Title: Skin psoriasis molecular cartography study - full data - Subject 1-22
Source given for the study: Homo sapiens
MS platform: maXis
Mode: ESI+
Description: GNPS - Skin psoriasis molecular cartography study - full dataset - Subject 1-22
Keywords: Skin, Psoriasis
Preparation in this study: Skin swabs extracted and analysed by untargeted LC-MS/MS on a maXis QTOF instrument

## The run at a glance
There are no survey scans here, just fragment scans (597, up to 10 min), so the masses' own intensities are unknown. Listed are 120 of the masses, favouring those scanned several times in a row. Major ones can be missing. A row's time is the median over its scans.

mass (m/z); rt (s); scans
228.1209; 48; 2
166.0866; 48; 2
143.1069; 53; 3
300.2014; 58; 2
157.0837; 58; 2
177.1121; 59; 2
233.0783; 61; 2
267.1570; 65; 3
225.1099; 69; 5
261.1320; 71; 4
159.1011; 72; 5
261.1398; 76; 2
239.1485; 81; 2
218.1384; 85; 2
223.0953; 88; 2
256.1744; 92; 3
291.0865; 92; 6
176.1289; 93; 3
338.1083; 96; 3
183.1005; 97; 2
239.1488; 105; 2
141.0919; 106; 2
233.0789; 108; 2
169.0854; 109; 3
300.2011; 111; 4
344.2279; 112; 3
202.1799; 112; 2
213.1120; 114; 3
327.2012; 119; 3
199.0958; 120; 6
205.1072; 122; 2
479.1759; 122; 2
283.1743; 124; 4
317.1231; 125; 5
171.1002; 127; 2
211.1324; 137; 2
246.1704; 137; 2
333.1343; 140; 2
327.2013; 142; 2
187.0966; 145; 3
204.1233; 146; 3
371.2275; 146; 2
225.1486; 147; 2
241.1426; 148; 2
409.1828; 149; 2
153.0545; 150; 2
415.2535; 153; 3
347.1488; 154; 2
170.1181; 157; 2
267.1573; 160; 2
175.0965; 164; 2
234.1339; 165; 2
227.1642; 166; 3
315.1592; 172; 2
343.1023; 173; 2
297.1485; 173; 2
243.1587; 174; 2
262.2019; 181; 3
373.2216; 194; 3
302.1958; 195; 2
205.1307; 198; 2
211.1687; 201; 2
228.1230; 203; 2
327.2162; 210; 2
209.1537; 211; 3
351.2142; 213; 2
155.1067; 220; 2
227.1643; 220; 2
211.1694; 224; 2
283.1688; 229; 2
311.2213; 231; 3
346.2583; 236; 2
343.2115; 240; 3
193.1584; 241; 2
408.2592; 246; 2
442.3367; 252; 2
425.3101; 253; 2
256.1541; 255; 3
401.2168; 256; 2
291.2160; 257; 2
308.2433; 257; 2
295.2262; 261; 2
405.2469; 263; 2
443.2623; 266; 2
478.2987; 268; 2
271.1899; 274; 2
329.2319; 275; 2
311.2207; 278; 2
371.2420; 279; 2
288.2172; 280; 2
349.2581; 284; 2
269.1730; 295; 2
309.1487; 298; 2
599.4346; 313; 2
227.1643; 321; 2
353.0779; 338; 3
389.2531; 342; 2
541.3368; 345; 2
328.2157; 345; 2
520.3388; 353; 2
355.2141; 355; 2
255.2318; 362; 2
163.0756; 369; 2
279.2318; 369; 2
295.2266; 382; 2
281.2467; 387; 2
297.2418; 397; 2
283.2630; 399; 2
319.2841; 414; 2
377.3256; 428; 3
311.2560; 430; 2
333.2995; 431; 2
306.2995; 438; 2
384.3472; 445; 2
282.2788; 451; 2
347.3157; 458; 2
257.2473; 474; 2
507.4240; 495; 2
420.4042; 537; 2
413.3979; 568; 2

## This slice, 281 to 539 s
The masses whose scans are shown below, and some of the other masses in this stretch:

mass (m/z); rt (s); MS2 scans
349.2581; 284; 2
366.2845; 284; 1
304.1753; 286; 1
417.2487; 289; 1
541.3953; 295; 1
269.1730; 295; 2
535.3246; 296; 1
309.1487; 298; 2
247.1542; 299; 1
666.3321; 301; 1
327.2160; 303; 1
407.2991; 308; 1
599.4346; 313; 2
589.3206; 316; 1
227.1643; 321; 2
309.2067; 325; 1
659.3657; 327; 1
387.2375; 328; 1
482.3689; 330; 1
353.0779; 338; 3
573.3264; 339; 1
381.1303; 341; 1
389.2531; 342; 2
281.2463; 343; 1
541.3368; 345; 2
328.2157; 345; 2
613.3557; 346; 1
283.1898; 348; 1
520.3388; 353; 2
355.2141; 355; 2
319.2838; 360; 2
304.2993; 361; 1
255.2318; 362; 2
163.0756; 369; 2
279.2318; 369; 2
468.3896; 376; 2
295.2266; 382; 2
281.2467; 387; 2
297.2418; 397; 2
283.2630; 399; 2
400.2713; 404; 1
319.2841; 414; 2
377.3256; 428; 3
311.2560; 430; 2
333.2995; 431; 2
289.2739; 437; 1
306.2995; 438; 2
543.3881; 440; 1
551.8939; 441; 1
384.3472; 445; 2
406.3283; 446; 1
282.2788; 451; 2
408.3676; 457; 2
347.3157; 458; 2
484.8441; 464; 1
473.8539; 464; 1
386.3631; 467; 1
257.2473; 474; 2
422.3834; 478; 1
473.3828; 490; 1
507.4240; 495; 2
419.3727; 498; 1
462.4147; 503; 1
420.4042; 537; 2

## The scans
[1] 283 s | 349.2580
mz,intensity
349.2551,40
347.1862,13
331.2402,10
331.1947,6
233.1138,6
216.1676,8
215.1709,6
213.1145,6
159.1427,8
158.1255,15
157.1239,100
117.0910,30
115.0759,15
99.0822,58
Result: Composition C18H37O6+; not identified further. A better scan would help confirm this.

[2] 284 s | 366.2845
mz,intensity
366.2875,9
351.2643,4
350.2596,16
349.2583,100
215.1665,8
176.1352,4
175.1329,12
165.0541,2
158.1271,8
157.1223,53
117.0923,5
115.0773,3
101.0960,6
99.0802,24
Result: C18H40NO6+; most likely C18H36O6 as [M+NH4]+. No structure assigned. Confidence 0.97.
Structure candidates for C18H36O6 [M+NH4]+, most likely first: CC1COC(C)COC(C)COC(C)COC(C)COC(C)CO1: 0.08; 1,5,9,13,17,21-hexaoxacyclotetracosane, C1COCCCOCCCOCCCOCCCOCCCOC1: 0.04; C=CCOCC(C)OCC(C)OCC(C)OCC(C)OCC(C)O: 0.03; none of these: 0.85
Assigned peaks: 366.2875 C18H40NO6+ precursor; 349.2583 C18H37O6+ loss of NH3; 175.1329 C9H19O3+; 157.1223 C9H17O2+; 117.0923 C6H13O2+; 101.0960 C6H13O+; 99.0802 C6H11O+

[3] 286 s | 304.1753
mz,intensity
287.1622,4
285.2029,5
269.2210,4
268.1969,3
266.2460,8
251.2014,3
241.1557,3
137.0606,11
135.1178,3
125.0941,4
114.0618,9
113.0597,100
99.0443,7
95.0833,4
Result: Composition C14H26NO6+; not identified further. Confidence 0.92.
Assigned peaks: 137.0606 C8H9O2+; 113.0597 C6H9O2+; 99.0443 C5H7O2+

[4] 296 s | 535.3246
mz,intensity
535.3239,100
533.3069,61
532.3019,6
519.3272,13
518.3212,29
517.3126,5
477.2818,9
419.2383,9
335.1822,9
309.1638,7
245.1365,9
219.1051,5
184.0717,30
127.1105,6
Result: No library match. Formula: undetermined.

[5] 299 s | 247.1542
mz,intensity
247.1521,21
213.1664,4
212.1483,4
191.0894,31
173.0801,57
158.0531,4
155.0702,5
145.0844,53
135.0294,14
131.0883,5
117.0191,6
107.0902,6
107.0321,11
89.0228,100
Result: C12H23O5+; most likely C12H22O5 as [M+H]+. No structure assigned. A better scan would help confirm this. Confidence 0.76.
Structure candidates for C12H22O5 [M+H]+, most likely first: butyl 2-(2-butoxy-2-oxoethoxy)acetate, CCCCOC(=O)COCC(=O)OCCCC: 0.30; dibutyl (s)-malate, CCCCOC(=O)CC(O)C(=O)OCCCC: 0.08; butyl 2-[2-(2-methylpropoxy)-2-oxoethoxy]acetate, CCCCOC(=O)COCC(=O)OCC(C)C: 0.04; none of these: 0.58
Assigned peaks: 247.1521 C12H23O5+ precursor; 173.0801 C8H13O4+ loss of C4H10O; 135.0294 C4H7O5+; 117.0191 C4H5O4+; 89.0228 C3H5O3+

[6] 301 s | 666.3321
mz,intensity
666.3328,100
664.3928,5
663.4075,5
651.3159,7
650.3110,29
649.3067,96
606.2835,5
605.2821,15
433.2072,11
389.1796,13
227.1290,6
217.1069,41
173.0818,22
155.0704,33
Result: C30H52NO15+; most likely C30H48O15 as [M+NH4]+. No structure assigned. Confidence 0.91. Likely class: Carboxylic acids and derivatives.
Structure candidates for C30H48O15 [M+NH4]+, most likely first: O=C1CCCCC(=O)OCCOCCOC(=O)CCCCC(=O)OCCOCCOC(=O)CCCCC(=O)OCCOCCO1 (in silico): 0.21; none of these: 0.79
Assigned peaks: 666.3328 C30H52NO15+ precursor; 649.3067 C30H49O15+ loss of NH3; 605.2821 C28H45O14+ loss of C2H7NO; 433.2072 C20H33O10+; 389.1796 C18H29O9+; 227.1290 C12H19O4+; 217.1069 C10H17O5+; 173.0818 C8H13O4+; 155.0704 C8H11O3+

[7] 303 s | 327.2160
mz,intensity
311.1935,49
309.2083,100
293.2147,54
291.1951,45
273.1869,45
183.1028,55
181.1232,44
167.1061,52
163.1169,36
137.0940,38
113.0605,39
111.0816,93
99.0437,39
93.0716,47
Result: Best ion formula, uncertain: C18H31O5+. Confidence 0.83.
Assigned peaks: 309.2083 C18H29O4+ loss of H2O; 291.1951 C18H27O3+ loss of 2 H2O; 273.1869 C18H25O2+ loss of 3 H2O; 183.1028 C10H15O3+; 181.1232 C11H17O2+; 167.1061 C10H15O2+; 113.0605 C6H9O2+; 111.0816 C7H11O+; 99.0437 C5H7O2+

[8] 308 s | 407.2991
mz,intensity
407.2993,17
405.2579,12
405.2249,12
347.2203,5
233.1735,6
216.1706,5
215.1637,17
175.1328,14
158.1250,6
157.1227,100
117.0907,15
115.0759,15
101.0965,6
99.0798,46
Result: C21H43O7+; most likely C21H42O7 as [M+H]+. No structure assigned. Confidence 0.87. Likely class: Organooxygen compounds.
Structure candidates for C21H42O7 [M+H]+, most likely first: C=CCOCC(C)OCC(C)OCC(C)OCC(C)OCC(C)OCC(C)O: 0.45; none of these: 0.55
Assigned peaks: 407.2993 C21H43O7+ precursor; 233.1735 C12H25O4+; 215.1637 C12H23O3+; 175.1328 C9H19O3+; 157.1227 C9H17O2+; 117.0907 C6H13O2+; 115.0759 C6H11O2+; 101.0965 C6H13O+; 99.0798 C6H11O+

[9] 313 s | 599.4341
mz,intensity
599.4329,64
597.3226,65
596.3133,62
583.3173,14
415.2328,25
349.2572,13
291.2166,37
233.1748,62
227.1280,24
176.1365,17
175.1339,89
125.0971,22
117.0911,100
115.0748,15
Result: [M+H]+ of C30H62O11: PPG (10), CC(O)COC(C)COC(C)COC(C)COC(C)COC(C)COC(C)COC(C)COC(C)COC(C)CO, or an isomer much like it. Confidence 0.91. Likely class: Organooxygen compounds.
Structure candidates for C30H62O11 [M+H]+, most likely first: PPG (10), CC(O)COC(C)COC(C)COC(C)COC(C)COC(C)COC(C)COC(C)COC(C)COC(C)CO: 0.41; CC(O)COC(C)COC(C)COC(C)COC(C)COCC(C)OCC(C)OCC(C)OCC(C)OCC(C)O: 0.13; none of these: 0.46
Assigned peaks: 599.4329 C30H63O11+ precursor; 349.2572 C18H37O6+; 291.2166 C15H31O5+; 233.1748 C12H25O4+; 227.1280 C12H19O4+; 175.1339 C9H19O3+; 125.0971 C8H13O+; 117.0911 C6H13O2+; 115.0748 C6H11O2+

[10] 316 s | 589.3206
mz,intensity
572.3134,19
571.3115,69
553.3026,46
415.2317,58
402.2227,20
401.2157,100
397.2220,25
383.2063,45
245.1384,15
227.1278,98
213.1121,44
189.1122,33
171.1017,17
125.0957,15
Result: Best ion formula, uncertain: C29H49O12+.
Assigned peaks: 571.3115 C29H47O11+ loss of H2O; 553.3026 C29H45O10+ loss of 2 H2O; 415.2317 C21H35O8+; 402.2227 C20H34O8+•; 401.2157 C20H33O8+; 397.2220 C21H33O7+; 383.2063 C20H31O7+; 245.1384 C12H21O5+; 227.1278 C12H19O4+; 213.1121 C11H17O4+; 189.1122 C9H17O4+; 171.1017 C9H15O3+; 125.0957 C8H13O+

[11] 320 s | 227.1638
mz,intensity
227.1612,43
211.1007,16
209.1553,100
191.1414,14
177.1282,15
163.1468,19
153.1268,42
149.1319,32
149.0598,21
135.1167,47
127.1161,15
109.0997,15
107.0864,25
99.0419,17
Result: Composition C13H23O3+; not identified further. Confidence 0.99.
Assigned peaks: 209.1553 C13H21O2+ loss of H2O; 177.1282 C12H17O+; 153.1268 C10H17O+ loss of C3H6O2; 149.1319 C11H17+ loss of C2H6O3; 135.1167 C10H15+ loss of C3H8O3; 107.0864 C8H11+

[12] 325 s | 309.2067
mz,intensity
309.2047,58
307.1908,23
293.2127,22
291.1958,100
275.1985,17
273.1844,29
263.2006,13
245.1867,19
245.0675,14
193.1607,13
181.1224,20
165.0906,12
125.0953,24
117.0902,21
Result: Composition C18H29O4+; not identified further. Confidence 0.97.
Assigned peaks: 309.2047 C18H29O4+ precursor; 291.1958 C18H27O3+ loss of H2O; 273.1844 C18H25O2+ loss of 2 H2O; 263.2006 C17H27O2+ loss of CH2O2; 181.1224 C11H17O2+; 165.0906 C10H13O2+; 125.0953 C8H13O+; 117.0902 C6H13O2+

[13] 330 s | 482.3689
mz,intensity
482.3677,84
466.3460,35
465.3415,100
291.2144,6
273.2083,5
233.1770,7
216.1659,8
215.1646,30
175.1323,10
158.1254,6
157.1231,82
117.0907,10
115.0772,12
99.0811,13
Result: C24H52NO8+; most likely C24H48O8 as [M+NH4]+. No structure assigned. Confidence 0.96.
Structure candidates for C24H48O8 [M+NH4]+, most likely first: CCC(C)(C)C(=O)OCCCOCCCOCCCOCCCOCCCOCCCO: 0.10; C=CCOCC(C)OCC(C)OCC(C)OCC(C)OCC(C)OCC(C)OCC(C)O (in silico): 0.09; none of these: 0.81
Assigned peaks: 482.3677 C24H52NO8+ precursor; 465.3415 C24H49O8+ loss of NH3; 215.1646 C12H23O3+; 175.1323 C9H19O3+; 157.1231 C9H17O2+; 117.0907 C6H13O2+; 99.0811 C6H11O+

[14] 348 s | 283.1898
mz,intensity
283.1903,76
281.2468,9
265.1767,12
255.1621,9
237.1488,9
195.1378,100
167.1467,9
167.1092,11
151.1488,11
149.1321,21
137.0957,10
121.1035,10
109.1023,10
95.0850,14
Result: Best ion formula, uncertain: C16H27O4+. Confidence 0.67.
Assigned peaks: 283.1903 C16H27O4+ precursor; 237.1488 C14H21O3+ loss of C2H6O; 195.1378 C12H19O2+ loss of C4H8O2; 151.1488 C11H19+; 149.1321 C11H17+; 137.0957 C9H13O+; 109.1023 C8H13+; 95.0850 C7H11+

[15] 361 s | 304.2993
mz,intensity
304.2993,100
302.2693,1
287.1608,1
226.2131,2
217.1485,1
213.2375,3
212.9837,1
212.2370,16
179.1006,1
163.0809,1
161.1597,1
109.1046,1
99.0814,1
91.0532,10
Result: Composition C21H38N+; not identified further. A better scan would help confirm this. Confidence 0.96.
Assigned peaks: 304.2993 C21H38N+ precursor; 212.2370 C14H30N+ loss of C7H8; 91.0532 C7H7+

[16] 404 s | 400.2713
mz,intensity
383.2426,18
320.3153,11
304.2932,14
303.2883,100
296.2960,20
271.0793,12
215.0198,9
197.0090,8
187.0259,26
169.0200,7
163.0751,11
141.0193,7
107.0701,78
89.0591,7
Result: C18H42NO6S+; most likely C18H38O6S as [M+NH4]+. No structure assigned. Confidence 0.80. Likely class: Organic sulfuric acids and derivatives.
Structure candidates for C18H38O6S [M+NH4]+, most likely first: 2-(2-tetradecoxyethoxy)ethyl hydrogen sulfate, CCCCCCCCCCCCCCOCCOCCOS(=O)(=O)O: 0.51; none of these: 0.49
Assigned peaks: 303.2883 C18H39O3+ loss of H3NO3S; 187.0259 C4H11O6S+; 163.0751 C10H11O2+; 107.0701 C4H11O3+; 89.0591 C4H9O2+

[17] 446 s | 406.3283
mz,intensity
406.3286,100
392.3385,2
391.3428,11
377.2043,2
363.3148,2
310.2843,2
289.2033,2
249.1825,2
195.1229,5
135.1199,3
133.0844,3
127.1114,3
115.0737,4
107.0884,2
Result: Composition C23H45NNaO3+; not identified further. This ion alone may not settle the call.

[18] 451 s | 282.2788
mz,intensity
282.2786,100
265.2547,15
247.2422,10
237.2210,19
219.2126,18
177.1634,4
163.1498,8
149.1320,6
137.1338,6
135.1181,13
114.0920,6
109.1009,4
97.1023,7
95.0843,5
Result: C18H36NO+; most likely C18H35NO as [M+H]+. No structure assigned. Confidence 0.85. Likely class: Fatty Acyls.
Assigned peaks: 282.2786 C18H36NO+ precursor; 265.2547 C18H33O+ loss of NH3; 247.2422 C18H31+ loss of H2O + NH3; 237.2210 C16H29O+ loss of C2H7N; 219.2126 C16H27+; 149.1320 C11H17+; 137.1338 C10H17+; 135.1181 C10H15+; 114.0920 C6H12NO+; 109.1009 C8H13+; 97.1023 C7H13+

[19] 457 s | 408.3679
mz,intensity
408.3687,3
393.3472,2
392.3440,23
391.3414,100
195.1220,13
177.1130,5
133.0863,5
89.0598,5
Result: [M+NH4]+ of C22H46O5; a weak lead is 2-[2-[2-(2-tetradecoxyethoxy)ethoxy]ethoxy]ethanol, CCCCCCCCCCCCCCOCCOCCOCCOCCO or something close to it. Confidence 0.62. Likely class: Organooxygen compounds.
Assigned peaks: 408.3687 C22H50NO5+ precursor; 391.3414 C22H47O5+ loss of NH3; 195.1220 C8H19O5+

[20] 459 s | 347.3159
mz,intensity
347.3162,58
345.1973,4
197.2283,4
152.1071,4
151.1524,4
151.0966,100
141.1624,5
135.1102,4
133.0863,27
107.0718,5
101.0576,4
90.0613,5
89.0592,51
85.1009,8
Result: [M+H]+ of C20H42O4; a weak lead is 2-[2-(2-tetradecoxyethoxy)ethoxy]ethanol, CCCCCCCCCCCCCCOCCOCCOCCO or something close to it. Confidence 0.59. Likely class: Organooxygen compounds.
Assigned peaks: 347.3162 C20H43O4+ precursor; 151.0966 C6H15O4+; 85.1009 C6H13+

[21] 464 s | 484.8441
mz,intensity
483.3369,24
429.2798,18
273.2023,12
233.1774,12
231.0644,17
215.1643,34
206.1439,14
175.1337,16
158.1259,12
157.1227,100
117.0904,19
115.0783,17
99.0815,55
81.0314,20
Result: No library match. Formula: undetermined. Fragments with one fitting formula: 99.0815 C6H11O+.

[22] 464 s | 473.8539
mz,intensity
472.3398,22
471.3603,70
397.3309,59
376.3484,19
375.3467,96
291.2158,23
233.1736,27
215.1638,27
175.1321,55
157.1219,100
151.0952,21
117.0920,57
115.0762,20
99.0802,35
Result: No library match. Formula: undetermined. Fragments with one fitting formula: 117.0920 C6H13O2+, 115.0762 C6H11O2+.

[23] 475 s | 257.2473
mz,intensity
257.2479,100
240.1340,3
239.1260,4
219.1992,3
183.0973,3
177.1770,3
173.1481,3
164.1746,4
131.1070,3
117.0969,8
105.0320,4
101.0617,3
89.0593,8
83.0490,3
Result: Composition C16H33O2+; not identified further.

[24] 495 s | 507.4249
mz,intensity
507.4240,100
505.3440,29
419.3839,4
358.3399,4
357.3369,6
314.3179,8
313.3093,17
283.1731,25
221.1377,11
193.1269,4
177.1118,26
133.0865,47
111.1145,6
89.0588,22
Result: C28H59O7+; most likely C28H58O7 as [M+H]+. No structure assigned. Confidence 0.82.
Structure candidates for C28H58O7 [M+H]+, most likely first: CCCCCCCCCCCCCCCCOCCOCCOCCOCCOCCOCCO: 0.38; CCCCCCCCOCCOCCOCCOCCOCCOCCOCCCCCCCC: 0.11; CCCCCCCCCCOCCOCCOCCOCCOCCOCCOCCCCCC: 0.04; CCCCCCCCCCCCOCCOCCOCCOCCOCCOCCCCCCO: 0.04; CCCCCCCCCCCCCCCCOCOCCCOCCOCCOCCOCCO: 0.03; none of these: 0.40
Assigned peaks: 507.4240 C28H59O7+ precursor; 357.3369 C22H45O3+; 313.3093 C20H41O2+

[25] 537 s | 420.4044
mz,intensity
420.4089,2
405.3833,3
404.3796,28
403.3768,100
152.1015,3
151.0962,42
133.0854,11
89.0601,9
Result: [M+NH4]+ of C24H50O4; a weak lead is 2-[2-(2-octadecoxyethoxy)ethoxy]ethanol, CCCCCCCCCCCCCCCCCCOCCOCCOCCO or something close to it. Confidence 0.51.
Structure candidates for C24H50O4 [M+NH4]+, most likely first: 2-[2-(2-octadecoxyethoxy)ethoxy]ethanol, CCCCCCCCCCCCCCCCCCOCCOCCOCCO: 0.40; CC(C)CCCCCCCCCCCCCCCOCCOCCOCCO (in silico): 0.03; none of these: 0.57
Assigned peaks: 420.4089 C24H54NO4+ precursor; 403.3768 C24H51O4+ loss of NH3; 151.0962 C6H15O4+

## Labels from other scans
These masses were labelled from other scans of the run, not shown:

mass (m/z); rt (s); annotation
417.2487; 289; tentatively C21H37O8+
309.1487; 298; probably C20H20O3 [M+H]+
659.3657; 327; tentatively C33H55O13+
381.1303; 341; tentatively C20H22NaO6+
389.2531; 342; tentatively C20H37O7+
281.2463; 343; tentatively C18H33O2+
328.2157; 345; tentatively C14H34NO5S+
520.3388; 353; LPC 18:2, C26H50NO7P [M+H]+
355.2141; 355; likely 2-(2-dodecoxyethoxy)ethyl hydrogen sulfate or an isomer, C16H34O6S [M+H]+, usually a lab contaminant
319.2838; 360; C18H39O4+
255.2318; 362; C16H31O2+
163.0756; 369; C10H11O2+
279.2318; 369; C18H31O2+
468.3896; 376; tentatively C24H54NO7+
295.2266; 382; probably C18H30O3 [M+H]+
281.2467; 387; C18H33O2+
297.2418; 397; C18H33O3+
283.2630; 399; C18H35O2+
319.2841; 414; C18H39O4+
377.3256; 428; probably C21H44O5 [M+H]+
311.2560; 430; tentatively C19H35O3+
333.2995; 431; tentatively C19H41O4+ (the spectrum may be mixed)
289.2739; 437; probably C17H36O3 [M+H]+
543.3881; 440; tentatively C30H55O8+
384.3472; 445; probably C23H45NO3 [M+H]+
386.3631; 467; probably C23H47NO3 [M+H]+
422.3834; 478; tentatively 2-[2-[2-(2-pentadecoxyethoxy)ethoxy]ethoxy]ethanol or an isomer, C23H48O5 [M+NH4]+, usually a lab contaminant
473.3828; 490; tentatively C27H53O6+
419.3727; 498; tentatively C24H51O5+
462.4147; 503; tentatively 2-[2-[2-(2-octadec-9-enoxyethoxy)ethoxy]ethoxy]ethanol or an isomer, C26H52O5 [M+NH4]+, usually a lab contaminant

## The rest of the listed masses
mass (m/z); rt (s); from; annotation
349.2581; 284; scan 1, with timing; probably [M+H]+ of the molecule that gives 366.2845 (C18H36O6)
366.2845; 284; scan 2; probably C18H36O6 [M+NH4]+
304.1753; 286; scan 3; C14H26NO6+
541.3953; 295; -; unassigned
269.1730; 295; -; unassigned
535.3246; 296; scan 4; unassigned
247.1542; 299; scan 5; probably C12H22O5 [M+H]+
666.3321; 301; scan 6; probably C30H48O15 [M+NH4]+
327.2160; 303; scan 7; tentatively C18H31O5+
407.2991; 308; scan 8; probably C21H42O7 [M+H]+
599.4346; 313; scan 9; PPG (10) or an isomer, C30H62O11 [M+H]+, usually a lab contaminant
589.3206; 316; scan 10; tentatively C29H49O12+
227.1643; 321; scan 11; C13H23O3+
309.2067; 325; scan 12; C18H29O4+
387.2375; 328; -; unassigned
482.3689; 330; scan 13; probably C24H48O8 [M+NH4]+
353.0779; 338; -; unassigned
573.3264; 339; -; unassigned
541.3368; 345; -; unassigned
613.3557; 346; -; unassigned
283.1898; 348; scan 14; tentatively C16H27O4+
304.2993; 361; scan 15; probably C21H38N+
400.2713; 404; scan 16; probably C18H38O6S [M+NH4]+
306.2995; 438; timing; probably [M+NH4]+ of the molecule that gives 289.2739 (C17H36O3)
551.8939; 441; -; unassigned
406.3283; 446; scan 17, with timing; probably [M+Na]+ of the molecule that gives 384.3472 (C23H45NO3)
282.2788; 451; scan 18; probably C18H35NO [M+H]+
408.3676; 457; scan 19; tentatively 2-[2-[2-(2-tetradecoxyethoxy)ethoxy]ethoxy]ethanol or an isomer, C22H46O5 [M+NH4]+, usually a lab contaminant
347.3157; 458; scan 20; tentatively 2-[2-(2-tetradecoxyethoxy)ethoxy]ethanol or an isomer, C20H42O4 [M+H]+, usually a lab contaminant
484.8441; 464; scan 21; unassigned
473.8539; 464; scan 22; unassigned
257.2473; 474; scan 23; probably C16H33O2+
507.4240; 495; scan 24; probably C28H58O7 [M+H]+
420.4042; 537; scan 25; tentatively 2-[2-(2-octadecoxyethoxy)ethoxy]ethanol or an isomer, C24H50O4 [M+NH4]+, usually a lab contaminant

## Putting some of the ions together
- At 284 s, 2 masses probably come from one molecule, C18H36O6: 366.2845 [M+NH4]+ and 349.2581 [M+H]+.
- At 437 s, 2 masses probably come from one molecule, C17H36O3: 289.2739 [M+H]+ and 306.2995 [M+NH4]+.
- At 445 s, 2 masses probably come from one molecule, C23H45NO3: 384.3472 [M+H]+ and 406.3283 [M+Na]+.